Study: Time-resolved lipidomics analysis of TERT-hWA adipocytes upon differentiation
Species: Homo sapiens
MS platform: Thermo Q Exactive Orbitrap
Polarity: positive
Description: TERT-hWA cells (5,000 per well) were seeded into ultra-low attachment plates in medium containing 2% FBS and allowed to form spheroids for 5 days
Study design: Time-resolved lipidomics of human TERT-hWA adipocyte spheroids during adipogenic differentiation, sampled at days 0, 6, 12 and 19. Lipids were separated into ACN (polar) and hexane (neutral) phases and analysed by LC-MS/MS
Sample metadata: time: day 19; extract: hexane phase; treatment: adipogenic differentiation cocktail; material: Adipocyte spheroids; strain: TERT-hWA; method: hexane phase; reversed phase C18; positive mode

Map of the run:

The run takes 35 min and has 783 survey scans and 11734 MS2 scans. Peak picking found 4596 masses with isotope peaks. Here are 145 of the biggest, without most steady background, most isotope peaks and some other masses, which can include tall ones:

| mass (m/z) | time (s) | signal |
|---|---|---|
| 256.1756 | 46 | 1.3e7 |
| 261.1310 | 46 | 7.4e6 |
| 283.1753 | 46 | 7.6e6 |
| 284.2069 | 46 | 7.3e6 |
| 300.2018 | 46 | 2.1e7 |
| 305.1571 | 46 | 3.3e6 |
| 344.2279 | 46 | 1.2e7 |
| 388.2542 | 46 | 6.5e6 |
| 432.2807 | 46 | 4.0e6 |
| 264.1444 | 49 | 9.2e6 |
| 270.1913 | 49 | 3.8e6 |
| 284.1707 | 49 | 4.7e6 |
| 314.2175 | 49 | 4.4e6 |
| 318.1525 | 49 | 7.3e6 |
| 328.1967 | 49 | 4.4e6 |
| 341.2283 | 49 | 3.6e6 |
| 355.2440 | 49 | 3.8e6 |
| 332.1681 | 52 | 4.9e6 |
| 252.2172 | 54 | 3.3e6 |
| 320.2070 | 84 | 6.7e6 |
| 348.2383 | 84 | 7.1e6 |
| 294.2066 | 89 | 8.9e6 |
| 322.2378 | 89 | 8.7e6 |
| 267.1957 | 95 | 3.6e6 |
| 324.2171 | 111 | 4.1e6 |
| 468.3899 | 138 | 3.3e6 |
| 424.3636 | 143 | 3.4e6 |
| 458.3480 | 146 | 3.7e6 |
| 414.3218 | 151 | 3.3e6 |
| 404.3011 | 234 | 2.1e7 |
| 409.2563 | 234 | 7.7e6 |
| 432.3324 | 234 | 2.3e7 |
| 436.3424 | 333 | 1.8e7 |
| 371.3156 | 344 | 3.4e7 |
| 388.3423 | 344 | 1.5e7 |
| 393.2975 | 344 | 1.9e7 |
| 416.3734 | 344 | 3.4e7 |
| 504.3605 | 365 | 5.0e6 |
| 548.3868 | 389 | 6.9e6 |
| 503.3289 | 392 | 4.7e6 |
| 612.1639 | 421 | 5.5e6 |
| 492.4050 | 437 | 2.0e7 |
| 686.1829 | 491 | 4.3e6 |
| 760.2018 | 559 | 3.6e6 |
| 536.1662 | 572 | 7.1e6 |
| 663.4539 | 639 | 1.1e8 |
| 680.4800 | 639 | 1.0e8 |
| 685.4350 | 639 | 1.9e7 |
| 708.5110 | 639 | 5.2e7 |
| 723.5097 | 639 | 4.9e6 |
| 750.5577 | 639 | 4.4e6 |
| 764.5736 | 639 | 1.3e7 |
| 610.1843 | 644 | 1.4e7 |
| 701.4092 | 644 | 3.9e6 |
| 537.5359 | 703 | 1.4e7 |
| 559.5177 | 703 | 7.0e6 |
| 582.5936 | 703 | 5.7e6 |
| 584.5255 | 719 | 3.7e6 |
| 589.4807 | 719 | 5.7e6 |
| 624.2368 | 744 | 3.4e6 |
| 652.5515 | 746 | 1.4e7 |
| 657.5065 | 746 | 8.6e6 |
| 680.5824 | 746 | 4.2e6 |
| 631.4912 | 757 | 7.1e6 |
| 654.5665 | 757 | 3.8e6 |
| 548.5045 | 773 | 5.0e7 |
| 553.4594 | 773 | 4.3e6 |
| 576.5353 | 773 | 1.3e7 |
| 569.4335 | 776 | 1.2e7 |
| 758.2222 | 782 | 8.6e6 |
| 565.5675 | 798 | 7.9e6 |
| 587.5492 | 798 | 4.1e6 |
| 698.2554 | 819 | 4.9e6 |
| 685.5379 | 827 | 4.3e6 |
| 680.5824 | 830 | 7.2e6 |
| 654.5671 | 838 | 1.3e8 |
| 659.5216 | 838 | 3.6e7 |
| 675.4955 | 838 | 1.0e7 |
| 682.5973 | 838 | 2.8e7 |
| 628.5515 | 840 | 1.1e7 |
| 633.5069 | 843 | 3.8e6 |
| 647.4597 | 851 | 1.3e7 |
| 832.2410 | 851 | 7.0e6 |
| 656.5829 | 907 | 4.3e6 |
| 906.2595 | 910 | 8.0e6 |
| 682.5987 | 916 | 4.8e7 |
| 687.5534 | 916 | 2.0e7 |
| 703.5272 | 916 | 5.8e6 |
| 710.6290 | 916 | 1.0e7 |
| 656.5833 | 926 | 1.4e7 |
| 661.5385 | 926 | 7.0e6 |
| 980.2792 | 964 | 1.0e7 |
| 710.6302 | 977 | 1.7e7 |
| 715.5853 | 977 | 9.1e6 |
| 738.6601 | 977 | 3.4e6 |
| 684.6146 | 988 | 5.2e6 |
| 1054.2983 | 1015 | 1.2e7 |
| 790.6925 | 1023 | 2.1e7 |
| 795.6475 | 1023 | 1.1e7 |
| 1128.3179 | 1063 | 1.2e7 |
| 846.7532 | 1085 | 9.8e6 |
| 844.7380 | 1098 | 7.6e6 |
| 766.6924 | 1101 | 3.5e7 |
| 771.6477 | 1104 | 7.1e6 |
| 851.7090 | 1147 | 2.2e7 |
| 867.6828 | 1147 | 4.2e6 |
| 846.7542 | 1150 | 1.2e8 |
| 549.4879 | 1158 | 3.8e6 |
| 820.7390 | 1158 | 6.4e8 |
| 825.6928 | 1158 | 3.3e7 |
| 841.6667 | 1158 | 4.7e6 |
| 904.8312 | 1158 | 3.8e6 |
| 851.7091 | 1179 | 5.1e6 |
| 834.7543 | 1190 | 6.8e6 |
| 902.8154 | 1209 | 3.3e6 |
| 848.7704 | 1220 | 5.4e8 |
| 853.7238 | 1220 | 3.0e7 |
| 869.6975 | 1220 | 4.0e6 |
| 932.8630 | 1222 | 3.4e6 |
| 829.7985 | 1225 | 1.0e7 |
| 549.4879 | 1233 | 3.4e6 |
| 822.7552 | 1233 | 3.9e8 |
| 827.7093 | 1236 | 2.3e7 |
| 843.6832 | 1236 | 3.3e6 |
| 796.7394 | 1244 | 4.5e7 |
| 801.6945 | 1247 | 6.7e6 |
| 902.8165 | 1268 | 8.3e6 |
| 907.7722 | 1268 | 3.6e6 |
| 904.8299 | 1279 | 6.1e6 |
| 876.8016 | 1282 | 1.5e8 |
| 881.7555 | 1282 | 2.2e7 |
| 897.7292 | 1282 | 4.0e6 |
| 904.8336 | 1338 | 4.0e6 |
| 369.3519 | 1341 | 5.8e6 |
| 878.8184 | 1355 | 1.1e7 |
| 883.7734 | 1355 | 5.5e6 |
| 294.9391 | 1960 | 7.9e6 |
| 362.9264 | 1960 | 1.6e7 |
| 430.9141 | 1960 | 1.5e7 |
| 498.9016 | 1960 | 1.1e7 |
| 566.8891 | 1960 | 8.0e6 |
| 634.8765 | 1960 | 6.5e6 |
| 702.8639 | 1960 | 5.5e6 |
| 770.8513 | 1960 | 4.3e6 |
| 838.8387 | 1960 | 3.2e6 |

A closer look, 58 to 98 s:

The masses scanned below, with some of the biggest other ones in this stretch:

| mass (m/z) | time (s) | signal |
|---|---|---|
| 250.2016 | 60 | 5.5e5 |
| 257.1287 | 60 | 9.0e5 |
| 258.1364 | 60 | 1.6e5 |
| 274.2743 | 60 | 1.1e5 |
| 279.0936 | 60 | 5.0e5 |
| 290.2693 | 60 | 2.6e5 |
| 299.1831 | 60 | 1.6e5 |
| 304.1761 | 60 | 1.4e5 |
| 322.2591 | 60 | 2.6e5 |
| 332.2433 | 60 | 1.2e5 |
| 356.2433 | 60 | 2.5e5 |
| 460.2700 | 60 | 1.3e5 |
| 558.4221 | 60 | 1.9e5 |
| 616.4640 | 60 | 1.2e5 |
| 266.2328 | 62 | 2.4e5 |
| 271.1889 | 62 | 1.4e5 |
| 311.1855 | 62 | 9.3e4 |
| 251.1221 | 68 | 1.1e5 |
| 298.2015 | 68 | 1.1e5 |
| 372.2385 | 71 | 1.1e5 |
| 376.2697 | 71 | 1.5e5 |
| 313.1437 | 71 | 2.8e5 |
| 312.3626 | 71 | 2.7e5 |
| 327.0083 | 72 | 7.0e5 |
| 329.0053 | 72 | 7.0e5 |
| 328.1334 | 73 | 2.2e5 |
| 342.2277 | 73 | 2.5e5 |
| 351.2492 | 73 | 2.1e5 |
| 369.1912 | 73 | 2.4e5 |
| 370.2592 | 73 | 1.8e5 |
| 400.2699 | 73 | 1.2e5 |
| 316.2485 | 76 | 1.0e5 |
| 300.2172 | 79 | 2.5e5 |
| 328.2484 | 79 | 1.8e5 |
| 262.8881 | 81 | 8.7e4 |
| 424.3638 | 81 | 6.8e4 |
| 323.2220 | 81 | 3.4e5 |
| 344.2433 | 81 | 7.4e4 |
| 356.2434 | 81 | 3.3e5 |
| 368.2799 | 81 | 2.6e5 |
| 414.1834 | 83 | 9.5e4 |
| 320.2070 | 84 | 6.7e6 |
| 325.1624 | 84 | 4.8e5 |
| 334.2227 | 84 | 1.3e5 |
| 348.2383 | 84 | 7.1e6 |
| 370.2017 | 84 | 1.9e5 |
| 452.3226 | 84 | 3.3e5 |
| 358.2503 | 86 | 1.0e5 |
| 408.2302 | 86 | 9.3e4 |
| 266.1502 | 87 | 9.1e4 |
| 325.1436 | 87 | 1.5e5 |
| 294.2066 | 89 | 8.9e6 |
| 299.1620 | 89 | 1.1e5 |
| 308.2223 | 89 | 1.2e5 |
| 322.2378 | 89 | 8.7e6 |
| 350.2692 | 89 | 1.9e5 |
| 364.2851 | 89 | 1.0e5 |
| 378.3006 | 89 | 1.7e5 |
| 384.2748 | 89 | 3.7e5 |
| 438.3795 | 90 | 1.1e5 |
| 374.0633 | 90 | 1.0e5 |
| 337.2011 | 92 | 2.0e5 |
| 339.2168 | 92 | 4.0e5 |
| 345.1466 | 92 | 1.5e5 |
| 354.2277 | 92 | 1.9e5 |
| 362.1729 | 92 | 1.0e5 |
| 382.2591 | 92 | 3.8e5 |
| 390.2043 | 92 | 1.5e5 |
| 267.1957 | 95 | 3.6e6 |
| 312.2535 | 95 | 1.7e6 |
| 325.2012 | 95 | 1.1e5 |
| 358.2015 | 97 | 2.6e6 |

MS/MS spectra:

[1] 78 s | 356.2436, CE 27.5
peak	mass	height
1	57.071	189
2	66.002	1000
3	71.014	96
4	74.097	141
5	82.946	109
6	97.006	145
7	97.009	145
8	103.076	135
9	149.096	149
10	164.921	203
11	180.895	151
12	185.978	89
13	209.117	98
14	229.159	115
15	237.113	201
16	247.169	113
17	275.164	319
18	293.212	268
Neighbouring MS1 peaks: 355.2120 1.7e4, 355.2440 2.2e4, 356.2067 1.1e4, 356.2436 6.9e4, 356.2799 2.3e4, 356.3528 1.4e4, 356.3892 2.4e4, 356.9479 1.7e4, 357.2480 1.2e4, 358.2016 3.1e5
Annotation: Ion formula probably C19H34NO5+. This scan alone may not settle the call. The spectrum may be mixed.

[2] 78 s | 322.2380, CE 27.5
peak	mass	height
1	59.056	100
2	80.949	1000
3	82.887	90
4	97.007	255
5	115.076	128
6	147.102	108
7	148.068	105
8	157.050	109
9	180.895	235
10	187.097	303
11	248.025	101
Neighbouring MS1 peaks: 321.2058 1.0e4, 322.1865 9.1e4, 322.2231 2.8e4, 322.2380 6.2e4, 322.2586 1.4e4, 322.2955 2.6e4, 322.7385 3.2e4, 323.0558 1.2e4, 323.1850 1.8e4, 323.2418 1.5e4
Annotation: Ion formula probably C19H32NO3+. This scan alone may not settle the call. Some main peaks are unassigned, so the spectrum may be mixed. The spectrum may be mixed.

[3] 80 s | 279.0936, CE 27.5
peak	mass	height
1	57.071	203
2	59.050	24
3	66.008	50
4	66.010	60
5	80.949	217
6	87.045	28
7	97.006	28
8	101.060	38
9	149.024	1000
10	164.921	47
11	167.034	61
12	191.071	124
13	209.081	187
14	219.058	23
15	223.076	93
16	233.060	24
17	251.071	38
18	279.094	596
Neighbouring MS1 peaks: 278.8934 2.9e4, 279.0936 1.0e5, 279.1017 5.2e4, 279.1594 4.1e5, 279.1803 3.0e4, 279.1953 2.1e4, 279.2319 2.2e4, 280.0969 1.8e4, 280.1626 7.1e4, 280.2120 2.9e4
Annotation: Ion formula probably C18H16OP+. Some main peaks are unassigned, so the spectrum may be mixed. The spectrum may be mixed.

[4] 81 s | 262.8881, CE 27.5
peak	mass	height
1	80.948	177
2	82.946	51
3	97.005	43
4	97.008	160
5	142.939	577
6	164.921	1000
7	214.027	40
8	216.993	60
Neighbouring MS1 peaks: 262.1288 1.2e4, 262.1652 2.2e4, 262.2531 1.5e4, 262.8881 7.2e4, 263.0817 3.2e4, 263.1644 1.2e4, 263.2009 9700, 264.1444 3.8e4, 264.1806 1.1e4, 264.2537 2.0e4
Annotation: Reads as inorganic or metal-containing ion. The spectrum may be mixed.

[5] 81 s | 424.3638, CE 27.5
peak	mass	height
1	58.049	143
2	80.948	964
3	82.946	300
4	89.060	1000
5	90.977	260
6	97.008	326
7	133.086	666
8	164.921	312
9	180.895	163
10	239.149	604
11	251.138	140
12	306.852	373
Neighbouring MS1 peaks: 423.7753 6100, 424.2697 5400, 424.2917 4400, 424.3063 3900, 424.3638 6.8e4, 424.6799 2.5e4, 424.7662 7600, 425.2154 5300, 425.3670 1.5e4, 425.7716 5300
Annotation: [M+NH4]+ of C22H46O6; probably Laureth-5, CCCCCCCCCCCCOCCOCCOCCOCCOCCO or a near isomer. Some main peaks are unassigned, so the spectrum may be mixed.

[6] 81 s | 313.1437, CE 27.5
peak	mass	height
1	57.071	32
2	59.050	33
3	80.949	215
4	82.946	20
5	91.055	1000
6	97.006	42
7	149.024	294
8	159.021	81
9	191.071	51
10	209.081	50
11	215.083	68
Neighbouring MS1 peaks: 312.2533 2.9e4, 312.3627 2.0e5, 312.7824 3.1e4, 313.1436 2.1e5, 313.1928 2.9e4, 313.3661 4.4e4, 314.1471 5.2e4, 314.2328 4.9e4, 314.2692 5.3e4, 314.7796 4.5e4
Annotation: [M+H]+ of C19H20O4; probably Benzyl butyl phthalate, CCCCOC(=O)c1ccccc1C(=O)OCc1ccccc1 or a near isomer.
Annotated peaks: 209.081: C11H13O4+; 191.071: C11H11O3+; 149.024: C8H5O3+; 91.055: C7H7+

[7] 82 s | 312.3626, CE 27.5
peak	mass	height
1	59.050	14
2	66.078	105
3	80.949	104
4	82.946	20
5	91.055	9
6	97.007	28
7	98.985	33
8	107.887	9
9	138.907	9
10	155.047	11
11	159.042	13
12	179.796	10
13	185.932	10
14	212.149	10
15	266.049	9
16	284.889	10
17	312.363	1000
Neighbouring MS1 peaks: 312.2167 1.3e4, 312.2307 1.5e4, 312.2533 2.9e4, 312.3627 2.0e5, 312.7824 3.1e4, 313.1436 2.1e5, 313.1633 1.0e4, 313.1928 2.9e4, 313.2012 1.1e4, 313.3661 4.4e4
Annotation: By mass alone: 91.055 C7H7+, 59.050 C3H7O+.

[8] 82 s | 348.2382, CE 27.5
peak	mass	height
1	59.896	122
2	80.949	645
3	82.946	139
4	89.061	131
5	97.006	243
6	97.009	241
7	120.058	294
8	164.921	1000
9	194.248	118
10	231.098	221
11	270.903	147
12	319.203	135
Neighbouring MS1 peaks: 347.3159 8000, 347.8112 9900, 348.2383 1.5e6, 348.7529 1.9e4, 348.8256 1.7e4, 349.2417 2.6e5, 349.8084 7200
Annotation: Ion formula probably C17H34NO6+. The call may need more than this one scan. Some main peaks are unassigned, so the spectrum may be mixed.

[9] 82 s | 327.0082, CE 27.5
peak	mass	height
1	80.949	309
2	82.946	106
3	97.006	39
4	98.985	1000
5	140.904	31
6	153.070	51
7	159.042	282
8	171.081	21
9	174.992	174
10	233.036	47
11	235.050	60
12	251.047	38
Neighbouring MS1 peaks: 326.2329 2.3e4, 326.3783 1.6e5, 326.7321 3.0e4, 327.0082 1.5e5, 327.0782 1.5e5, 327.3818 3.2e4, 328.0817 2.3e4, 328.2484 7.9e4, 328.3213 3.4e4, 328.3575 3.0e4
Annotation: Ion formula probably C9H19Cl3O4P+. The spectrum may be mixed.

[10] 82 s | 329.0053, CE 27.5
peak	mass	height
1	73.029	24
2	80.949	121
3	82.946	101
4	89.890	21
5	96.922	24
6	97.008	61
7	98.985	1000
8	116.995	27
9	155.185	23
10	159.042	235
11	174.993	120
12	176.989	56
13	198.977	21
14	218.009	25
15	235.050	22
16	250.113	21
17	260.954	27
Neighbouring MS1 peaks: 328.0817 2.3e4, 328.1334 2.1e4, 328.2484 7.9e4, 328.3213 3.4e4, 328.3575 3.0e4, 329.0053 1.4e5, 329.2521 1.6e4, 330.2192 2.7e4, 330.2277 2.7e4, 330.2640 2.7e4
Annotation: Ion formula probably C9H19Cl3O4P+. The selected precursor is its M+2 isotope peak.

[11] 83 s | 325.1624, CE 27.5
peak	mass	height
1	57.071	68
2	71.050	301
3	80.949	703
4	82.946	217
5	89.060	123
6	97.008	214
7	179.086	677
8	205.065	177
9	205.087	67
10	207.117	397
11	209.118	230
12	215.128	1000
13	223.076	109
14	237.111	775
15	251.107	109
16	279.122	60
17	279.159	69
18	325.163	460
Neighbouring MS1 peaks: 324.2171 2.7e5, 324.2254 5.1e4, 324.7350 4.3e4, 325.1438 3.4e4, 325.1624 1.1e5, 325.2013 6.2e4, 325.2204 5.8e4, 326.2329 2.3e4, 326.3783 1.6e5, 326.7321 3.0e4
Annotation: [M+Na]+ of C15H26O6, probably Tributyrin (C4:0), CCCC(=O)OCC(COC(=O)CCC)OC(=O)CCC. The spectrum may be mixed.

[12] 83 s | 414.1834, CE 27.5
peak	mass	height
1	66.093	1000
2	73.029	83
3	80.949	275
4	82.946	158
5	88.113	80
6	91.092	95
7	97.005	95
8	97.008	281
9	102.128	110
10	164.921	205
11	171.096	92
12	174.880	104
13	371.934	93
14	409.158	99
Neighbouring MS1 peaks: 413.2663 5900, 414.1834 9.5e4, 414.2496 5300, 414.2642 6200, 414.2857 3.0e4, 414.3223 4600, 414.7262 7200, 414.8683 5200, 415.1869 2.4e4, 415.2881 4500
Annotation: By mass alone: 102.128 C6H16N+, 88.113 C5H14N+, 73.029 C3H5O2+.

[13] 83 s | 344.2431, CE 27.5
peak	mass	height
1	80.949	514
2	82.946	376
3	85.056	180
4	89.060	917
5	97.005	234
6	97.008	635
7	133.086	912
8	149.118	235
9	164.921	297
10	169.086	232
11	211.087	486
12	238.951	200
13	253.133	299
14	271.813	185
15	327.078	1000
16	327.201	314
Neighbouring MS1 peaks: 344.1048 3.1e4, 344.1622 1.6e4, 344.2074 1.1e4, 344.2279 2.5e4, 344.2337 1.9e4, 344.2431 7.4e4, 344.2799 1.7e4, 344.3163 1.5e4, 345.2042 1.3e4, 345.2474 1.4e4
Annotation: Ion formula probably C18H34NO5+. The call may need more than this one scan. Some main peaks are unassigned, so the spectrum may be mixed. The spectrum may be mixed.

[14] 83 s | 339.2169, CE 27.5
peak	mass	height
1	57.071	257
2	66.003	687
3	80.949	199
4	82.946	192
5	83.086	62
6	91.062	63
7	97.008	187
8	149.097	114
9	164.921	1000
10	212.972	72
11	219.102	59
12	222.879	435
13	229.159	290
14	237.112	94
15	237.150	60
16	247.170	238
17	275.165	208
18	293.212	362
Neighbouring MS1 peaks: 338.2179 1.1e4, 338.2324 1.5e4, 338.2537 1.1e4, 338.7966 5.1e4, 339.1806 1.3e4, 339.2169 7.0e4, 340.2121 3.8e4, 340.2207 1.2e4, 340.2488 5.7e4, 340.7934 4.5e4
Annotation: Composition C19H31O5+; not identified further. Another ion of the same compound would help confirm this. Some main peaks are unassigned, so the spectrum may be mixed. The spectrum may be mixed.

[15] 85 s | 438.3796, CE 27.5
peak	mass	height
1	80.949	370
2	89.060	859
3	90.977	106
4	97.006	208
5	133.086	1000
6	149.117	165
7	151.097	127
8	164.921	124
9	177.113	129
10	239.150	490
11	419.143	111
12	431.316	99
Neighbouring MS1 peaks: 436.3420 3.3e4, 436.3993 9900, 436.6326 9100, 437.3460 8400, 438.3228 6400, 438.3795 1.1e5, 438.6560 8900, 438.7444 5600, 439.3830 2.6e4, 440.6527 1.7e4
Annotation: Likely formula C23H48O6 ([M+NH4]+, ion C23H52NO6+).
Annotated peaks: 239.150: C10H23O6+; 151.097: C6H15O4+; 149.117: C7H17O3+

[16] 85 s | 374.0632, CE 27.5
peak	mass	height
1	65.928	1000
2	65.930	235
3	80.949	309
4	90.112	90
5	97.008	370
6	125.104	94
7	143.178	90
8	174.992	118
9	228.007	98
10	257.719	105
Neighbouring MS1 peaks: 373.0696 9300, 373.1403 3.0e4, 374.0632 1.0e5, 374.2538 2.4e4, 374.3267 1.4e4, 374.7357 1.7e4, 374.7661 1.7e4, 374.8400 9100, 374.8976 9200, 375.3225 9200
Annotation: Reads as inorganic or metal-containing ion.

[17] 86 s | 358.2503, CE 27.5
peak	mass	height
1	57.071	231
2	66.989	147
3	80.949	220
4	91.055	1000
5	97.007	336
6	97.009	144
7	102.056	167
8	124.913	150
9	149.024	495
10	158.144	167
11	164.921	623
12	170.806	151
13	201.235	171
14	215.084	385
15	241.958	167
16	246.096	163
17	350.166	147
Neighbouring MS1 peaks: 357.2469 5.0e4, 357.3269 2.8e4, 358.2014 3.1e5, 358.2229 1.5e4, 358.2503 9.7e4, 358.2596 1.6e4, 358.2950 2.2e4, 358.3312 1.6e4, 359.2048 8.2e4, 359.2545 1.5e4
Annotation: Ion formula probably C19H34NO5+. The selected precursor is its M+2 isotope peak. The spectrum may be mixed.

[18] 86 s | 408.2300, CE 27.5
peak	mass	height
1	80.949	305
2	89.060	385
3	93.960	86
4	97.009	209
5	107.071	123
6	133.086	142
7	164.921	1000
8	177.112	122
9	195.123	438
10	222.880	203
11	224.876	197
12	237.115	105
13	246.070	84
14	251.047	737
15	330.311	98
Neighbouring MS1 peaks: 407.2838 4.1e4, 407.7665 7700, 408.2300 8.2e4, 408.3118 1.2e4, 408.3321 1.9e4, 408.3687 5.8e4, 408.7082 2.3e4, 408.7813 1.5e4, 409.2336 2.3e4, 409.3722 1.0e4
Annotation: By mass alone: 133.086 C6H13O3+, 107.071 C4H11O3+, 89.060 C4H9O2+. Possible markers: 89.060 (polyethylene glycol unit). The spectrum may be mixed.

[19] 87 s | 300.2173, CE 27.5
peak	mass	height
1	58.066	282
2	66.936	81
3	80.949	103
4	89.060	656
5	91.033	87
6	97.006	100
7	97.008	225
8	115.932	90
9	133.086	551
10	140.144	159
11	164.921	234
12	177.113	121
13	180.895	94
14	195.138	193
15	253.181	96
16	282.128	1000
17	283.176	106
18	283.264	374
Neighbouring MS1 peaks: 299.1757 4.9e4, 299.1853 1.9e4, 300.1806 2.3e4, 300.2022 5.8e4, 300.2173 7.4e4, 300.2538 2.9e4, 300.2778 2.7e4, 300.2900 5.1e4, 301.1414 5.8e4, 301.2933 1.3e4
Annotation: Composition C16H30NO4+; not identified further. The spectrum may be mixed.

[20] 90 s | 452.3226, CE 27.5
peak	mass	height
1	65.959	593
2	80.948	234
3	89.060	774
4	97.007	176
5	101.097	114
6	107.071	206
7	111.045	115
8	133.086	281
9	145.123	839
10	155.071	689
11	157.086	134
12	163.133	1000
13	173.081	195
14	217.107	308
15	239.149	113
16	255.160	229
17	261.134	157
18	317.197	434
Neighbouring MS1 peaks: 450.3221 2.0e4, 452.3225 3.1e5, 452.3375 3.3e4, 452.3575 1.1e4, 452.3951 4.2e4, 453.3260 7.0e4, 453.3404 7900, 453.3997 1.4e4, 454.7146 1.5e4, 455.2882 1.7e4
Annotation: [M+NH4]+ of C22H42O8; best candidate, uncertain: Bis[2-(2-butoxyethoxy)ethyl] hexandioate, CCCCOCCOCCOC(=O)CCCCC(=O)OCCOCCOCCCC.
Structure candidates for C22H42O8 [M+NH4]+, most likely first: 70% Bis[2-(2-butoxyethoxy)ethyl] hexandioate, CCCCOCCOCCOC(=O)CCCCC(=O)OCCOCCOCCCC; 30% none of these
Annotated peaks: 239.149: C10H23O6+; 217.107: C10H17O5+; 173.081: C8H13O4+; 163.133: C8H19O3+; 157.086: C8H13O3+; 155.071: C8H11O3+; 145.123: C8H17O2+; 133.086: C6H13O3+; 111.045: C6H7O2+; 107.071: C4H11O3+; 101.097: C6H13O+; 89.060: C4H9O2+

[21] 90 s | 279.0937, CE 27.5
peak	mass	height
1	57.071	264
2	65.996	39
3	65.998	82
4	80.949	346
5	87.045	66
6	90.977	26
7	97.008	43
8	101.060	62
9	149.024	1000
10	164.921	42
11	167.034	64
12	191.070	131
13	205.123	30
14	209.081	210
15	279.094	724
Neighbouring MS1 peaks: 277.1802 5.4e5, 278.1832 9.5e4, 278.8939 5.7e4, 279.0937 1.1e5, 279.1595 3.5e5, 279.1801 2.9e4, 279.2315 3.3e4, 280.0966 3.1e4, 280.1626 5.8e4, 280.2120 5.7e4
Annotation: Ion formula probably C18H16OP+. Some main peaks are unassigned, so the spectrum may be mixed. The spectrum may be mixed.

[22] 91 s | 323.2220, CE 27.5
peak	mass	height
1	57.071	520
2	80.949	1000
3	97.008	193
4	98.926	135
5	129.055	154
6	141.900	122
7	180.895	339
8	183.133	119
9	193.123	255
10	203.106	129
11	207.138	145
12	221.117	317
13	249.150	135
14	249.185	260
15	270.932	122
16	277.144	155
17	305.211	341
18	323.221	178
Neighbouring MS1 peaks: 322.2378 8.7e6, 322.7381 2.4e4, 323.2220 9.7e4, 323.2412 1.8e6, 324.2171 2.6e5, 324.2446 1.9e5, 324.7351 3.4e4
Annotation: Ion formula probably C19H31O4+. This scan alone may not settle the call. Some main peaks are unassigned, so the spectrum may be mixed. The spectrum may be mixed.

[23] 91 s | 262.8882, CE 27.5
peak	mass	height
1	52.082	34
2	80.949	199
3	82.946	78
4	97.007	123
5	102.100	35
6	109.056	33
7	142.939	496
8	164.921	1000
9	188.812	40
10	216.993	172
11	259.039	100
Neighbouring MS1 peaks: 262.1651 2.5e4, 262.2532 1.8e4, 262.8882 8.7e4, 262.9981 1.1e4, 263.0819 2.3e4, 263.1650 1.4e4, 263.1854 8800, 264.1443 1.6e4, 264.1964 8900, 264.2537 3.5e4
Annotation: Reads as inorganic or metal-containing ion.

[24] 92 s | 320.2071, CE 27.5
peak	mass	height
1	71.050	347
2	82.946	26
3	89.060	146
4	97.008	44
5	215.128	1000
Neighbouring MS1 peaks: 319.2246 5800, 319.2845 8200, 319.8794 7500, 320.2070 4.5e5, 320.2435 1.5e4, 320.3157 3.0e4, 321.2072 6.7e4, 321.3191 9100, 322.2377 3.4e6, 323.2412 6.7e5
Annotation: Comes out with scan 11, and the two masses fit one molecule, C15H26O6, as [M+Na]+ there and [M+NH4]+ here. [M+NH4]+ of C15H26O6, probably Tributyrin (C4:0), CCCC(=O)OCC(COC(=O)CCC)OC(=O)CCC.
Structure candidates for C15H26O6 [M+NH4]+, most likely first: 80% Tributyrin (C4:0), CCCC(=O)OCC(COC(=O)CCC)OC(=O)CCC; 4% 2,3-bis(2-methylpropanoyloxy)propyl 2-methylpropanoate, CC(C)C(=O)OCC(COC(=O)C(C)C)OC(=O)C(C)C; 16% none of these
Annotated peaks: 215.128: C11H19O4+; 89.060: C4H9O2+ from *OC(=O)CCC; 71.050: C4H7O+ from *C(=O)CCC

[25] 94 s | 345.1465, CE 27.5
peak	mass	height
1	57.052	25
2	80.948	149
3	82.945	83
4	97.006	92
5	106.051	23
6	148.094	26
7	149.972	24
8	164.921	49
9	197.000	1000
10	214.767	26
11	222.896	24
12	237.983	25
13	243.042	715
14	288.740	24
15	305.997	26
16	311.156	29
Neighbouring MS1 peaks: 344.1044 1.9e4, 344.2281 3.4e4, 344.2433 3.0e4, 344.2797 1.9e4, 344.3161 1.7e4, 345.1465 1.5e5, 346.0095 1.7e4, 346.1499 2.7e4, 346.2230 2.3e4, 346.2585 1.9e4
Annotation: Composition C18H26KO4+; not identified further. Another ion of the same compound would help confirm this. Some main peaks are unassigned, so the spectrum may be mixed.

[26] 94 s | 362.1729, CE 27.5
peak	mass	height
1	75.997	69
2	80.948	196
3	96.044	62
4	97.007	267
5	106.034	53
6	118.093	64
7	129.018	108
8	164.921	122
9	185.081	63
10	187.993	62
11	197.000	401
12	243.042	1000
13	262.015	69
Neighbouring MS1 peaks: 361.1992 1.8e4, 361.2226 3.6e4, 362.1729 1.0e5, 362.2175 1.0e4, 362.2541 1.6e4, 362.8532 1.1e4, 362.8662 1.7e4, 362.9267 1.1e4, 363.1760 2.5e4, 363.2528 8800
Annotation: Ion formula probably C18H29KNO4+. Another ion of the same compound would help confirm this. Some main peaks are unassigned, so the spectrum may be mixed.

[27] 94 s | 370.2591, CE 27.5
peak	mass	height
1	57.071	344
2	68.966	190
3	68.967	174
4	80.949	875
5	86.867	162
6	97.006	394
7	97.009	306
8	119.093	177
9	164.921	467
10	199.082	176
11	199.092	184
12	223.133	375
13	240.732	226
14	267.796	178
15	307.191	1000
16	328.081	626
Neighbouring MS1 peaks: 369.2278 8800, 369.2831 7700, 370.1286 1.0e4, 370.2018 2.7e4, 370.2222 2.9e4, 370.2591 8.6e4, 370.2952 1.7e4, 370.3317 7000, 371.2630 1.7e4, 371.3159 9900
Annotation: Ion formula probably C20H36NO5+. Some main peaks are unassigned, so the spectrum may be mixed. The spectrum may be mixed.

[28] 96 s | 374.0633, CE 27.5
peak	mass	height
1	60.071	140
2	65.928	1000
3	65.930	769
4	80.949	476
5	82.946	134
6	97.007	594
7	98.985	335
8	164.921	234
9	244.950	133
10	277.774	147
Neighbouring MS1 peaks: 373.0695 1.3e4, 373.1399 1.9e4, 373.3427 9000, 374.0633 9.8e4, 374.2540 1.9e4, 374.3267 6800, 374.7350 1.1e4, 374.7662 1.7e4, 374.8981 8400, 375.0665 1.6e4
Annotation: Reads as inorganic or metal-containing ion.

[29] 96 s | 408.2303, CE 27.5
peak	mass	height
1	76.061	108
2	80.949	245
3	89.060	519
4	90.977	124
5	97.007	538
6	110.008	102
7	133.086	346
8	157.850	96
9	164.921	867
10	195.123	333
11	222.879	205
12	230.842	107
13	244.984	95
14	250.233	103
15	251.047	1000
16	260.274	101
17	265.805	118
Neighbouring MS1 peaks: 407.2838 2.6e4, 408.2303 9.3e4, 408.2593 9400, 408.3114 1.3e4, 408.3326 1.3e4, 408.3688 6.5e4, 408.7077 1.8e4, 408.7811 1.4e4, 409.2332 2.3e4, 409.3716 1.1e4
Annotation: By mass alone: 133.086 C6H13O3+, 89.060 C4H9O2+. Possible markers: 133.086 (polyethylene glycol unit), 89.060 (polyethylene glycol unit). The spectrum may be mixed.

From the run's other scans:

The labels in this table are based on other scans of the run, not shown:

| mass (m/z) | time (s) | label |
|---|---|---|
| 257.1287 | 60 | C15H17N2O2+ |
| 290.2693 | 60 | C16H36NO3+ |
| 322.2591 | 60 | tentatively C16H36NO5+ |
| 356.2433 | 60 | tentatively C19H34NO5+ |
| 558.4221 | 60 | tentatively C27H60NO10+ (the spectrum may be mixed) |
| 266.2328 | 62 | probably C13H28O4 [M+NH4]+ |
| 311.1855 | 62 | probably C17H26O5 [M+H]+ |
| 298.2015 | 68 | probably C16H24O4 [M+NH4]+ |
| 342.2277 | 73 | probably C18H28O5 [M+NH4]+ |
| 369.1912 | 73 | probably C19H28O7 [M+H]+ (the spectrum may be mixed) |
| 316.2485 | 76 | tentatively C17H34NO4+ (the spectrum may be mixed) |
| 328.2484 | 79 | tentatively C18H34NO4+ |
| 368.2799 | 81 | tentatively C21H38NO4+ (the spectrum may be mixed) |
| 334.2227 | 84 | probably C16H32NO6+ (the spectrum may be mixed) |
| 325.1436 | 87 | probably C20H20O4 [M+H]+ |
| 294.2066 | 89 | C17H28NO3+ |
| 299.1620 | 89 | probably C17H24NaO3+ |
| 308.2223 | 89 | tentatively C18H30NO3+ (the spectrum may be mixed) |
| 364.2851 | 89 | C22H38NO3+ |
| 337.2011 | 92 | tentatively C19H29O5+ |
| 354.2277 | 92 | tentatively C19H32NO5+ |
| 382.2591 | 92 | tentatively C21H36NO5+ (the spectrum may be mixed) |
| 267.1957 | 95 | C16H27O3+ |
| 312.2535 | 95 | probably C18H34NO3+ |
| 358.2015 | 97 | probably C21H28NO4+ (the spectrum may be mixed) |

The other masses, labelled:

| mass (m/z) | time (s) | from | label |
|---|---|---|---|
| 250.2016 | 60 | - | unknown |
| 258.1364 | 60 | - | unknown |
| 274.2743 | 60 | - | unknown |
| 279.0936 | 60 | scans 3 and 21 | tentatively C18H16OP+ (the spectrum may be mixed) |
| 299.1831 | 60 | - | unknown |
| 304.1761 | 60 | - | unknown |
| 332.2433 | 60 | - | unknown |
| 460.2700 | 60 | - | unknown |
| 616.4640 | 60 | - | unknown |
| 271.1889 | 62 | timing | probably [M+Na]+ of the molecule that gives 266.2328 (C13H28O4) |
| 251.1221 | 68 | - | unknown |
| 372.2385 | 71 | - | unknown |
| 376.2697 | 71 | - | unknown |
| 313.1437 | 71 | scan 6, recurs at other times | likely Benzyl butyl phthalate or an isomer, C19H20O4 [M+H]+, usually a lab contaminant (perhaps background, or a peak's tail) |
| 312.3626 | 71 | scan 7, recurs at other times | unknown (perhaps background, or a peak's tail) |
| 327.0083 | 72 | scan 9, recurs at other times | tentatively C9H19Cl3O4P+ (the spectrum may be mixed) (perhaps background, or a peak's tail) |
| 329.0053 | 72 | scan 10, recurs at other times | perhaps an isotope peak of C9H19Cl3O4P+ (perhaps background, or a peak's tail) |
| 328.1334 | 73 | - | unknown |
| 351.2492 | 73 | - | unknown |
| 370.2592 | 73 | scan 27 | tentatively C20H36NO5+ (the spectrum may be mixed) |
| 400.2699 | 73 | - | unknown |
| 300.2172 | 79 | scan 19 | probably C16H30NO4+ (the spectrum may be mixed) |
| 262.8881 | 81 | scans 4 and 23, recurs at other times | probably an inorganic or metal-containing ion (perhaps background, or a peak's tail) |
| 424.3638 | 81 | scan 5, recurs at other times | likely Laureth-5 or an isomer, C22H46O6 [M+NH4]+ (the spectrum may be mixed), usually a lab contaminant (perhaps background, or a peak's tail) |
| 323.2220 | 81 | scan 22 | tentatively C19H31O4+ (the spectrum may be mixed) |
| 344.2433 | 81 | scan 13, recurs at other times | tentatively C18H34NO5+ (the spectrum may be mixed) (perhaps background, or a peak's tail) |
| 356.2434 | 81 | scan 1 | tentatively C19H34NO5+ (the spectrum may be mixed) |
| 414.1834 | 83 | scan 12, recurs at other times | unknown (perhaps background, or a peak's tail) |
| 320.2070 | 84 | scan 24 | likely Tributyrin (C4:0), C15H26O6 [M+NH4]+ |
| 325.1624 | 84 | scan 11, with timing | probably [M+Na]+ of the molecule that gives 320.2070 (likely Tributyrin (C4:0)) |
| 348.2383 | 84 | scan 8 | tentatively C17H34NO6+ (the spectrum may be mixed) |
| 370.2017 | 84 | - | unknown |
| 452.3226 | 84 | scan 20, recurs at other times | tentatively Bis[2-(2-butoxyethoxy)ethyl] hexandioate, C22H42O8 [M+NH4]+, usually a lab contaminant (perhaps background, or a peak's tail) |
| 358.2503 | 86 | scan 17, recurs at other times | perhaps an isotope peak of C19H34NO5+ (perhaps background, or a peak's tail) |
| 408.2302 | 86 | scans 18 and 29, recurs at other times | unknown (perhaps background, or a peak's tail) |
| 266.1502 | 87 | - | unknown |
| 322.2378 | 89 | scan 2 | tentatively C19H32NO3+ (the spectrum may be mixed) |
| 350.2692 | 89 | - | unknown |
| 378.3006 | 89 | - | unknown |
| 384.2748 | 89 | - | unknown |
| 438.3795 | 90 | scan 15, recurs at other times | probably C23H48O6 [M+NH4]+ (perhaps background, or a peak's tail) |
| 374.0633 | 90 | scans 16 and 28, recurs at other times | probably an inorganic or metal-containing ion (perhaps background, or a peak's tail) |
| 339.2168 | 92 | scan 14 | probably C19H31O5+ (the spectrum may be mixed) |
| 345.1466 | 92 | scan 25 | probably C18H26KO4+ (the spectrum may be mixed) |
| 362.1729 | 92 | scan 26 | tentatively C18H29KNO4+ (the spectrum may be mixed) |
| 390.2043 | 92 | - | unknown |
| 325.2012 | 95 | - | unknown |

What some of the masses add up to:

- At 62 s, 2 masses probably come from one molecule, C13H28O4: 266.2328 [M+NH4]+ and 271.1889 [M+Na]+.
- At 84 s, 2 masses probably come from one molecule, likely Tributyrin (C4:0) (C15H26O6): 320.2070 [M+NH4]+ and 325.1624 [M+Na]+.